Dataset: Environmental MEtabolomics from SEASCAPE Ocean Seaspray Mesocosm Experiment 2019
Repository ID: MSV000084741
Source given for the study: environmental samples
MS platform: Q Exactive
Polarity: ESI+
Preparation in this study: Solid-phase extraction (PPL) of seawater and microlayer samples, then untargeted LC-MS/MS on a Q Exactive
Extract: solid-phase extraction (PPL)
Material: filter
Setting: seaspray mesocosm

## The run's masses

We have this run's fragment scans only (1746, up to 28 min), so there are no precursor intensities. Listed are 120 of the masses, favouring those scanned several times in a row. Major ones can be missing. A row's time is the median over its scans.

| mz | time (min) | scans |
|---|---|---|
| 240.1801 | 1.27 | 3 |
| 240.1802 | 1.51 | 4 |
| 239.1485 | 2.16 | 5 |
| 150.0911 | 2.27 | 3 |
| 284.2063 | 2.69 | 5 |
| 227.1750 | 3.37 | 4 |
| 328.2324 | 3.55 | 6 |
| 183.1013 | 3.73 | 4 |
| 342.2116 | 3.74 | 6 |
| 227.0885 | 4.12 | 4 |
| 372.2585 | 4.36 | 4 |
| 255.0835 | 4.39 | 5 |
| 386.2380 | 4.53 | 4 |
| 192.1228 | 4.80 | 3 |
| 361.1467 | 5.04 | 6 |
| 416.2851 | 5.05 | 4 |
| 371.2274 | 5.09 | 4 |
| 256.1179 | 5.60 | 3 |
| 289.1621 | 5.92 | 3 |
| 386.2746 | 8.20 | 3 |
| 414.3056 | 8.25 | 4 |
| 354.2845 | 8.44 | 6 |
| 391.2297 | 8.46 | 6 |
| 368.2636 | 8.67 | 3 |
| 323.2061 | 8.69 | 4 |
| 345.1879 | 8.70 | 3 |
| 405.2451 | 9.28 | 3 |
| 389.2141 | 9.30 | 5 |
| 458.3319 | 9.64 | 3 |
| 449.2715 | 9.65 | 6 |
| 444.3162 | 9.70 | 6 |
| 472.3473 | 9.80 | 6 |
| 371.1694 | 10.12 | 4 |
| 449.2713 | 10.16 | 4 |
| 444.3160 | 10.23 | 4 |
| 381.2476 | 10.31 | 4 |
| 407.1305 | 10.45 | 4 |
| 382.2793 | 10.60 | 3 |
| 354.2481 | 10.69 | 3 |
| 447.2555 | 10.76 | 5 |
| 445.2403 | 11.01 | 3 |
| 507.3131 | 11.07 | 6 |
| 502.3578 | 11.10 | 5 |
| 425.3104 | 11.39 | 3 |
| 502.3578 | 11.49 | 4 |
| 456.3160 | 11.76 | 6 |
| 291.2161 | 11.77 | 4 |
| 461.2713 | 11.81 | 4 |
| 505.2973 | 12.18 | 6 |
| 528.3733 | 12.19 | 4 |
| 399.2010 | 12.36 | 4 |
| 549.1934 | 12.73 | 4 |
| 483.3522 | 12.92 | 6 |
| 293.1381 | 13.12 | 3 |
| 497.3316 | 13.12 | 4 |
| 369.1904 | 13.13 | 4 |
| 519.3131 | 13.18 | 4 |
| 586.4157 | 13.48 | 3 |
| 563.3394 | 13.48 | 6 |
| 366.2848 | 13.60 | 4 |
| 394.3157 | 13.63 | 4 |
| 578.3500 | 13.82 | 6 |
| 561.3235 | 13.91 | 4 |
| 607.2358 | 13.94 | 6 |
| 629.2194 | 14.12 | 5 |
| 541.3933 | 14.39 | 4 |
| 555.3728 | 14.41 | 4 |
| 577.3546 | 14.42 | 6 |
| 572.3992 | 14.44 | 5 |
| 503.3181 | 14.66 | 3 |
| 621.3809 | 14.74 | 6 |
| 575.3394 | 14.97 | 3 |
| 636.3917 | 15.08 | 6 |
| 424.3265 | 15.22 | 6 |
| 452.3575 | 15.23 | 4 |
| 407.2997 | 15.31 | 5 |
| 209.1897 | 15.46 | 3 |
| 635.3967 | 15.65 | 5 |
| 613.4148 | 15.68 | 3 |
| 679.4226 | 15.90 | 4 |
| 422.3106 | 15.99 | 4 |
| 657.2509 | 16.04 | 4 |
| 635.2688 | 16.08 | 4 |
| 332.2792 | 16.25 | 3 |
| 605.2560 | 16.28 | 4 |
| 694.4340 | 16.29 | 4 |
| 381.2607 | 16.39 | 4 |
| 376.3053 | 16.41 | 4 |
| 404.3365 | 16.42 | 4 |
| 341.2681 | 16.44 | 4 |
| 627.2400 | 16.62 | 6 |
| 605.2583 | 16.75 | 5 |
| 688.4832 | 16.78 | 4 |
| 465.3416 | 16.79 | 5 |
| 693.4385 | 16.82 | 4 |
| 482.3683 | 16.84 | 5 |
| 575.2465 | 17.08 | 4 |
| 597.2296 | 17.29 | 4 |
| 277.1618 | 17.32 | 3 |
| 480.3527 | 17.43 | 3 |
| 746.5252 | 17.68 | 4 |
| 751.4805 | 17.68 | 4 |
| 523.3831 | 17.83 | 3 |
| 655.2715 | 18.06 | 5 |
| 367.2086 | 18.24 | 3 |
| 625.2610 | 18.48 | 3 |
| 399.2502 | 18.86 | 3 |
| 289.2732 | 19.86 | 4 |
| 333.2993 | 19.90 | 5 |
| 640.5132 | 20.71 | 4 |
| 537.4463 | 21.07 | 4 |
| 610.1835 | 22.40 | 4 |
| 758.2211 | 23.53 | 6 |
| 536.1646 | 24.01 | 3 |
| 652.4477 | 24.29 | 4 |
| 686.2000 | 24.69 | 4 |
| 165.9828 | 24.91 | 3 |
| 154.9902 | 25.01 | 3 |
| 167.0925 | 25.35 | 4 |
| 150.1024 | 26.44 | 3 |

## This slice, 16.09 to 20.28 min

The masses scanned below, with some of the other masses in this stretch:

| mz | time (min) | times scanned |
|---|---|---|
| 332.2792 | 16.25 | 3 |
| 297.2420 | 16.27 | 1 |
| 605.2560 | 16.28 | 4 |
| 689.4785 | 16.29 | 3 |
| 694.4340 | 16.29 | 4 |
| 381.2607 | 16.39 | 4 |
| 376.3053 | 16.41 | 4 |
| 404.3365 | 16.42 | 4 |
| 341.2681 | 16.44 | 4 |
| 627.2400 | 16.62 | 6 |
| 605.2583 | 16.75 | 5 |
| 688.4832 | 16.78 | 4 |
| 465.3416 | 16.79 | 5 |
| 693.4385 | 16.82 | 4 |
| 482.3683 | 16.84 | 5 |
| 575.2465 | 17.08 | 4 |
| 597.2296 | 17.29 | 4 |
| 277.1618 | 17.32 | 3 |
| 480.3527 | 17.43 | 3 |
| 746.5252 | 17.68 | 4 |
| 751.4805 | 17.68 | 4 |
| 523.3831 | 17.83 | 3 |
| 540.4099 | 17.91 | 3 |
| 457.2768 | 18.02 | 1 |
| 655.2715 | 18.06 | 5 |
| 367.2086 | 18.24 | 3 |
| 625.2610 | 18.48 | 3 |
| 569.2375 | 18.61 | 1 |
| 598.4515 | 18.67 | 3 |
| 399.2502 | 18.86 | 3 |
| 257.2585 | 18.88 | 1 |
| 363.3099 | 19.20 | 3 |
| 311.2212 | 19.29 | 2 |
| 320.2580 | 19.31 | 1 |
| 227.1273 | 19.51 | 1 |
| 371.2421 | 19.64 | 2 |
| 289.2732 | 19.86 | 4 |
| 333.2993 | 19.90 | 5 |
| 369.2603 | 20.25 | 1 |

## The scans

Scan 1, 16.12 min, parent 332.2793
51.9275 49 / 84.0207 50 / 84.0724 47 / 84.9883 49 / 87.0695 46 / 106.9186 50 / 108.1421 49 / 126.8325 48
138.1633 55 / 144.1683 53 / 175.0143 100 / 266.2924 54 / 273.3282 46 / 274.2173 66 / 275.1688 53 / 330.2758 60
Best ion formula, uncertain: C18H38NO4+. A better scan would help confirm this.

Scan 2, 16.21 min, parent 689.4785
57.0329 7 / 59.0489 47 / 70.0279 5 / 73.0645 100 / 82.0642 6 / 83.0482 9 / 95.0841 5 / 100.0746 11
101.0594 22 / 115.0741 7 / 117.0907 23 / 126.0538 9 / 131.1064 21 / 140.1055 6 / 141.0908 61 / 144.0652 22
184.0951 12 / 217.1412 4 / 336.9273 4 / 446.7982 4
Fragments with one fitting formula: 144.0652 C6H10NO3+, 141.0908 C8H13O2+, 131.1064 C7H15O2+, 117.0907 C6H13O2+, 101.0594 C5H9O2+, 73.0645 C4H9O+, 59.0489 C3H7O+, 57.0329 C3H5O+.

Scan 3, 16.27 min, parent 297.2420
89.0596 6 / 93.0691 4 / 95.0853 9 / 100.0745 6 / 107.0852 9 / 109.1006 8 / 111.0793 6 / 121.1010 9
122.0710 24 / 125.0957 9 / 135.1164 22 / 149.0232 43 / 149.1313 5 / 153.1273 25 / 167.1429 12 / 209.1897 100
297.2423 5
C18H33O3+; most likely C18H32O3 as [M+H]+. No structure assigned.
Peak formulas, by exact mass: 297.2423: C18H33O3+ precursor; 209.1897: C14H25O+ (loss of C4H8O2); 167.1429: C11H19O+; 153.1273: C10H17O+; 149.1313: C11H17+; 135.1164: C10H15+; 125.0957: C8H13O+; 121.1010: C9H13+; 111.0793: C7H11O+; 109.1006: C8H13+; 107.0852: C8H11+; 95.0853: C7H11+; 93.0691: C7H9+

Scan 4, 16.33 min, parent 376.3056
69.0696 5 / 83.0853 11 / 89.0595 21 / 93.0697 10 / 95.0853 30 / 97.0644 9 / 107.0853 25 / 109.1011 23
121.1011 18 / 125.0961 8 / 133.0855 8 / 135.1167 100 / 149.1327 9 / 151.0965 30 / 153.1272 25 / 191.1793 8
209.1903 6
C20H42NO5+; most likely C20H38O5 as [M+NH4]+. No structure assigned.
Peak formulas, by exact mass: 191.1793: C14H23+; 153.1272: C10H17O+; 151.0965: C6H15O4+; 149.1327: C11H17+; 135.1167: C10H15+; 125.0961: C8H13O+; 121.1011: C9H13+; 109.1011: C8H13+; 107.0853: C8H11+; 97.0644: C6H9O+; 95.0853: C7H11+; 93.0697: C7H9+; 83.0853: C6H11+; 69.0696: C5H9+

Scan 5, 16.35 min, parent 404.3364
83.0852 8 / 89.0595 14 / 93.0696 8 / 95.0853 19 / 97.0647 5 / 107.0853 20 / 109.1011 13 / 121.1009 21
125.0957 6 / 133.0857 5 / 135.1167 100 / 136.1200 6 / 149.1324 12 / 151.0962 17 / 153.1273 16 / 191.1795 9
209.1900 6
Best ion formula, uncertain: C22H46NO5+. A better scan would help confirm this.
Peak formulas, by exact mass: 209.1900: C14H25O+; 191.1795: C14H23+; 153.1273: C10H17O+; 151.0962: C6H15O4+; 149.1324: C11H17+; 135.1167: C10H15+; 125.0957: C8H13O+; 121.1009: C9H13+; 109.1011: C8H13+; 107.0853: C8H11+; 97.0647: C6H9O+; 95.0853: C7H11+; 93.0696: C7H9+; 83.0852: C6H11+

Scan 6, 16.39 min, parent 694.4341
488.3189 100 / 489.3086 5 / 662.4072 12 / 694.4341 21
Ranked ion formulas (unconfirmed): C38H64NO8S+ 0.19. Precursor loses CH4O to 662.4072.

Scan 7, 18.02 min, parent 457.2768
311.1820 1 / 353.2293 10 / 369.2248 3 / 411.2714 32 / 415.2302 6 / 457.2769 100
Best ion formula, uncertain: C22H42NaO8+.
Peak formulas, by exact mass: 457.2769: C22H42NaO8+ precursor; 415.2302: C19H36NaO8+ (loss of C3H6); 411.2714: C21H40NaO6+ (loss of CH2O2); 369.2248: C18H34NaO6+ (loss of C4H8O2); 353.2293: C18H34NaO5+; 311.1820: C15H28NaO5+

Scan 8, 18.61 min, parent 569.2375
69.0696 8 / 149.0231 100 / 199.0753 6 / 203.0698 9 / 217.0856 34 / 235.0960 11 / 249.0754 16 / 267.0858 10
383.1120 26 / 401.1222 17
Best ion formula, uncertain: C31H37O10+.
Peak formulas, by exact mass: 401.1222: C21H21O8+; 383.1120: C21H19O7+; 267.0858: C13H15O6+; 249.0754: C13H13O5+; 235.0960: C13H15O4+; 217.0856: C13H13O3+; 203.0698: C12H11O3+; 199.0753: C13H11O2+; 149.0231: C8H5O3+; 69.0696: C5H9+

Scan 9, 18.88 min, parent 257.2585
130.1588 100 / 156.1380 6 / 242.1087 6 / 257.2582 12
C15H33N2O+; most likely C15H32N2O as [M+H]+. No structure assigned.
Structure candidates for C15H32N2O [M+H]+, most likely first: 1,1-dibutyl-3-hexylurea, CCCCCCNC(=O)N(CCCC)CCCC (0.12); not listed (0.88)
Peak formulas, by exact mass: 257.2582: C15H33N2O+ precursor; 156.1380: C9H18NO+; 130.1588: C8H20N+

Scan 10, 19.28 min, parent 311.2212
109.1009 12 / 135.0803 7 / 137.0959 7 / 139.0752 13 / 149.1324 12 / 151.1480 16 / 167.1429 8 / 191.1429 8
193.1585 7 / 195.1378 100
Ion formula C18H31O4+; adduct and structure open.
Peak formulas, by exact mass: 195.1378: C12H19O2+; 193.1585: C13H21O+; 191.1429: C13H19O+; 167.1429: C11H19O+; 151.1480: C11H19+; 149.1324: C11H17+; 139.0752: C8H11O2+; 137.0959: C9H13O+; 135.0803: C9H11O+; 109.1009: C8H13+

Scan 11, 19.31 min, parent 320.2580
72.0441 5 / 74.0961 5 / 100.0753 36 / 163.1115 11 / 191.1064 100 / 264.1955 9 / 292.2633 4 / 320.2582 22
Ion formula C20H34NO2+; adduct and structure open.
Peak formulas, by exact mass: 320.2582: C20H34NO2+ precursor; 292.2633: C19H34NO+ (loss of CO); 264.1955: C16H26NO2+ (loss of C4H8); 191.1064: C12H15O2+; 163.1115: C11H15O+; 100.0753: C5H10NO+; 74.0961: C4H12N+; 72.0441: C3H6NO+

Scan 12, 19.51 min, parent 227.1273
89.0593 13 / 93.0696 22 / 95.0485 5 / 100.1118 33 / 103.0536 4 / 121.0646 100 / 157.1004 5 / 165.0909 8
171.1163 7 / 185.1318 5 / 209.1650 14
C12H19O4+; most likely C12H18O4 as [M+H]+. No structure assigned.
Structure candidates for C12H18O4 [M+H]+, most likely first: 2-[2-(2-phenoxyethoxy)ethoxy]ethanol, OCCOCCOCCOc1ccccc1 (0.23); not listed (0.77)
Peak formulas, by exact mass: 165.0909: C10H13O2+ (loss of C2H6O2); 121.0646: C8H9O+; 103.0536: C8H7+; 95.0485: C6H7O+; 93.0696: C7H9+; 89.0593: C4H9O2+

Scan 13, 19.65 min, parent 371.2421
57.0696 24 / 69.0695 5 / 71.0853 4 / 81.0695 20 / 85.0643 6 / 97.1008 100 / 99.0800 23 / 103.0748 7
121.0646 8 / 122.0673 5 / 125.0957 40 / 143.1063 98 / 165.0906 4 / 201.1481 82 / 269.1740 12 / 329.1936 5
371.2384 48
Ion formula C20H35O6+; adduct and structure open.
Peak formulas, by exact mass: 371.2384: C20H35O6+ precursor; 269.1740: C15H25O4+; 201.1481: C11H21O3+; 165.0906: C10H13O2+; 143.1063: C8H15O2+; 125.0957: C8H13O+; 121.0646: C8H9O+; 103.0748: C5H11O2+; 99.0800: C6H11O+; 97.1008: C7H13+; 85.0643: C5H9O+; 81.0695: C6H9+; 71.0853: C5H11+; 69.0695: C5H9+; 57.0696: C4H9+

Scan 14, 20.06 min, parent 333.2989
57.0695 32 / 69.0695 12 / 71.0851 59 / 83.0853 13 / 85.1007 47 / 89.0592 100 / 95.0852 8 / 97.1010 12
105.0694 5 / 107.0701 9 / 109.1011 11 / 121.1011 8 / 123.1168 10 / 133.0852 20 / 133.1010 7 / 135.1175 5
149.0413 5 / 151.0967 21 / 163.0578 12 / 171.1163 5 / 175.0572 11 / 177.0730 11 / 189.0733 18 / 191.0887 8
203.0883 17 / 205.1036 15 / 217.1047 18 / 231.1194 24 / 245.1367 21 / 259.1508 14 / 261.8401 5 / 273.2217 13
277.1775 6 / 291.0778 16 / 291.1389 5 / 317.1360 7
C19H41O4+; most likely C19H40O4 as [M+H]+. No structure assigned.
Structure candidates for C19H40O4 [M+H]+, most likely first: 2-[2-(2-tridecoxyethoxy)ethoxy]ethanol, CCCCCCCCCCCCCOCCOCCOCCO (0.27); 2-[2-[2-(11-methyldodecoxy)ethoxy]ethoxy]ethanol, CC(C)CCCCCCCCCCOCCOCCOCCO (0.13); not listed (0.60)
Peak formulas, by exact mass: 151.0967: C6H15O4+; 135.1175: C10H15+; 133.1010: C10H13+; 123.1168: C9H15+; 121.1011: C9H13+; 109.1011: C8H13+; 107.0701: C4H11O3+; 105.0694: C8H9+; 97.1010: C7H13+; 95.0852: C7H11+; 85.1007: C6H13+; 83.0853: C6H11+; 71.0851: C5H11+; 69.0695: C5H9+; 57.0695: C4H9+

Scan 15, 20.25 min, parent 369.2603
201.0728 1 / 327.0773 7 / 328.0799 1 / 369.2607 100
Best ion formula, uncertain: C19H38NaO5+. This ion alone may not settle the call.

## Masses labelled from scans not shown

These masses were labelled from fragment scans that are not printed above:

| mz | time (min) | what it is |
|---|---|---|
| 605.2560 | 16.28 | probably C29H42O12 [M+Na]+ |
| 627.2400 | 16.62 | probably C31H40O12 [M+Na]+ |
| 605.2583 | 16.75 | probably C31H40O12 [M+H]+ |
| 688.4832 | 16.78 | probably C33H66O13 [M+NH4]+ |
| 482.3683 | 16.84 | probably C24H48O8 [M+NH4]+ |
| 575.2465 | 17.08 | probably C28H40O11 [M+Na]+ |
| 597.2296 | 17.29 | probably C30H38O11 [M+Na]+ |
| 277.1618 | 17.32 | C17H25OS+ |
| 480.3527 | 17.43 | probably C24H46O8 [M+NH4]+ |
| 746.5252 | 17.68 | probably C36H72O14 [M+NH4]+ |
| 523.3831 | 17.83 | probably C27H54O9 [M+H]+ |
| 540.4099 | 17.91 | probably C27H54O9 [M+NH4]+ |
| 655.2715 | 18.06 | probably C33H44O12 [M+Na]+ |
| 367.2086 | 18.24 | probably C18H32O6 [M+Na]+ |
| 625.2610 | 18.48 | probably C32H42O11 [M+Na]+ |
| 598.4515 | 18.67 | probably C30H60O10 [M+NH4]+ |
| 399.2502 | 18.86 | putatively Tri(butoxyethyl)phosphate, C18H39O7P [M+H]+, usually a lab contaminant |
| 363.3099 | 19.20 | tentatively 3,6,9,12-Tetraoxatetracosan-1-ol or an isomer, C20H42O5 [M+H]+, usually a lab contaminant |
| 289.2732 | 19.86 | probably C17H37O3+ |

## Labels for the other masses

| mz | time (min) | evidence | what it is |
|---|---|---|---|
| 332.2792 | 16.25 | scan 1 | tentatively C18H38NO4+ |
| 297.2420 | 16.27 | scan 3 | probably C18H32O3 [M+H]+ |
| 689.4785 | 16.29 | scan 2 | unassigned |
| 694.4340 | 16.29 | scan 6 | unassigned |
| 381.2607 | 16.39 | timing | probably [M+Na]+ of the molecule that gives 376.3053 (C20H38O5) |
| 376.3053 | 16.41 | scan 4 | probably C20H38O5 [M+NH4]+ |
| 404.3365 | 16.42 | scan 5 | tentatively C22H46NO5+ |
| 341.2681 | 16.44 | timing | probably [M+H-H2O]+ of the molecule that gives 376.3053 (C20H38O5) |
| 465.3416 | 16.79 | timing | probably [M+H]+ of the molecule that gives 482.3683 (C24H48O8) |
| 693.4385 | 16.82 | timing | probably [M+Na]+ of the molecule that gives 688.4832 (C33H66O13) |
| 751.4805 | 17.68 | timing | probably [M+Na]+ of the molecule that gives 746.5252 (C36H72O14) |
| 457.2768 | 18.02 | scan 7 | tentatively C22H42NaO8+ |
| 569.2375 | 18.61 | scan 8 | tentatively C31H37O10+ |
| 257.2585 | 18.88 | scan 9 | probably C15H32N2O [M+H]+ |
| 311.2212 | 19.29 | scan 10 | C18H31O4+ |
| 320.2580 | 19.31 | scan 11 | C20H34NO2+ |
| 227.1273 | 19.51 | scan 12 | probably C12H18O4 [M+H]+ |
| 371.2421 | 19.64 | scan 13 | C20H35O6+ |
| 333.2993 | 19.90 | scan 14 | probably C19H40O4 [M+H]+ |
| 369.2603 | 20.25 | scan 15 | tentatively C19H38NaO5+ |

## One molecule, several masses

- At 16.41 min, 3 masses probably come from one molecule, C20H38O5: 376.3053 [M+NH4]+, 381.2607 [M+Na]+ and 341.2681 [M+H-H2O]+.
- At 16.78 min, 2 masses probably come from one molecule, C33H66O13: 688.4832 [M+NH4]+ and 693.4385 [M+Na]+.
- At 16.84 min, 2 masses probably come from one molecule, C24H48O8: 482.3683 [M+NH4]+ and 465.3416 [M+H]+.
- At 17.68 min, 2 masses probably come from one molecule, C36H72O14: 746.5252 [M+NH4]+ and 751.4805 [M+Na]+.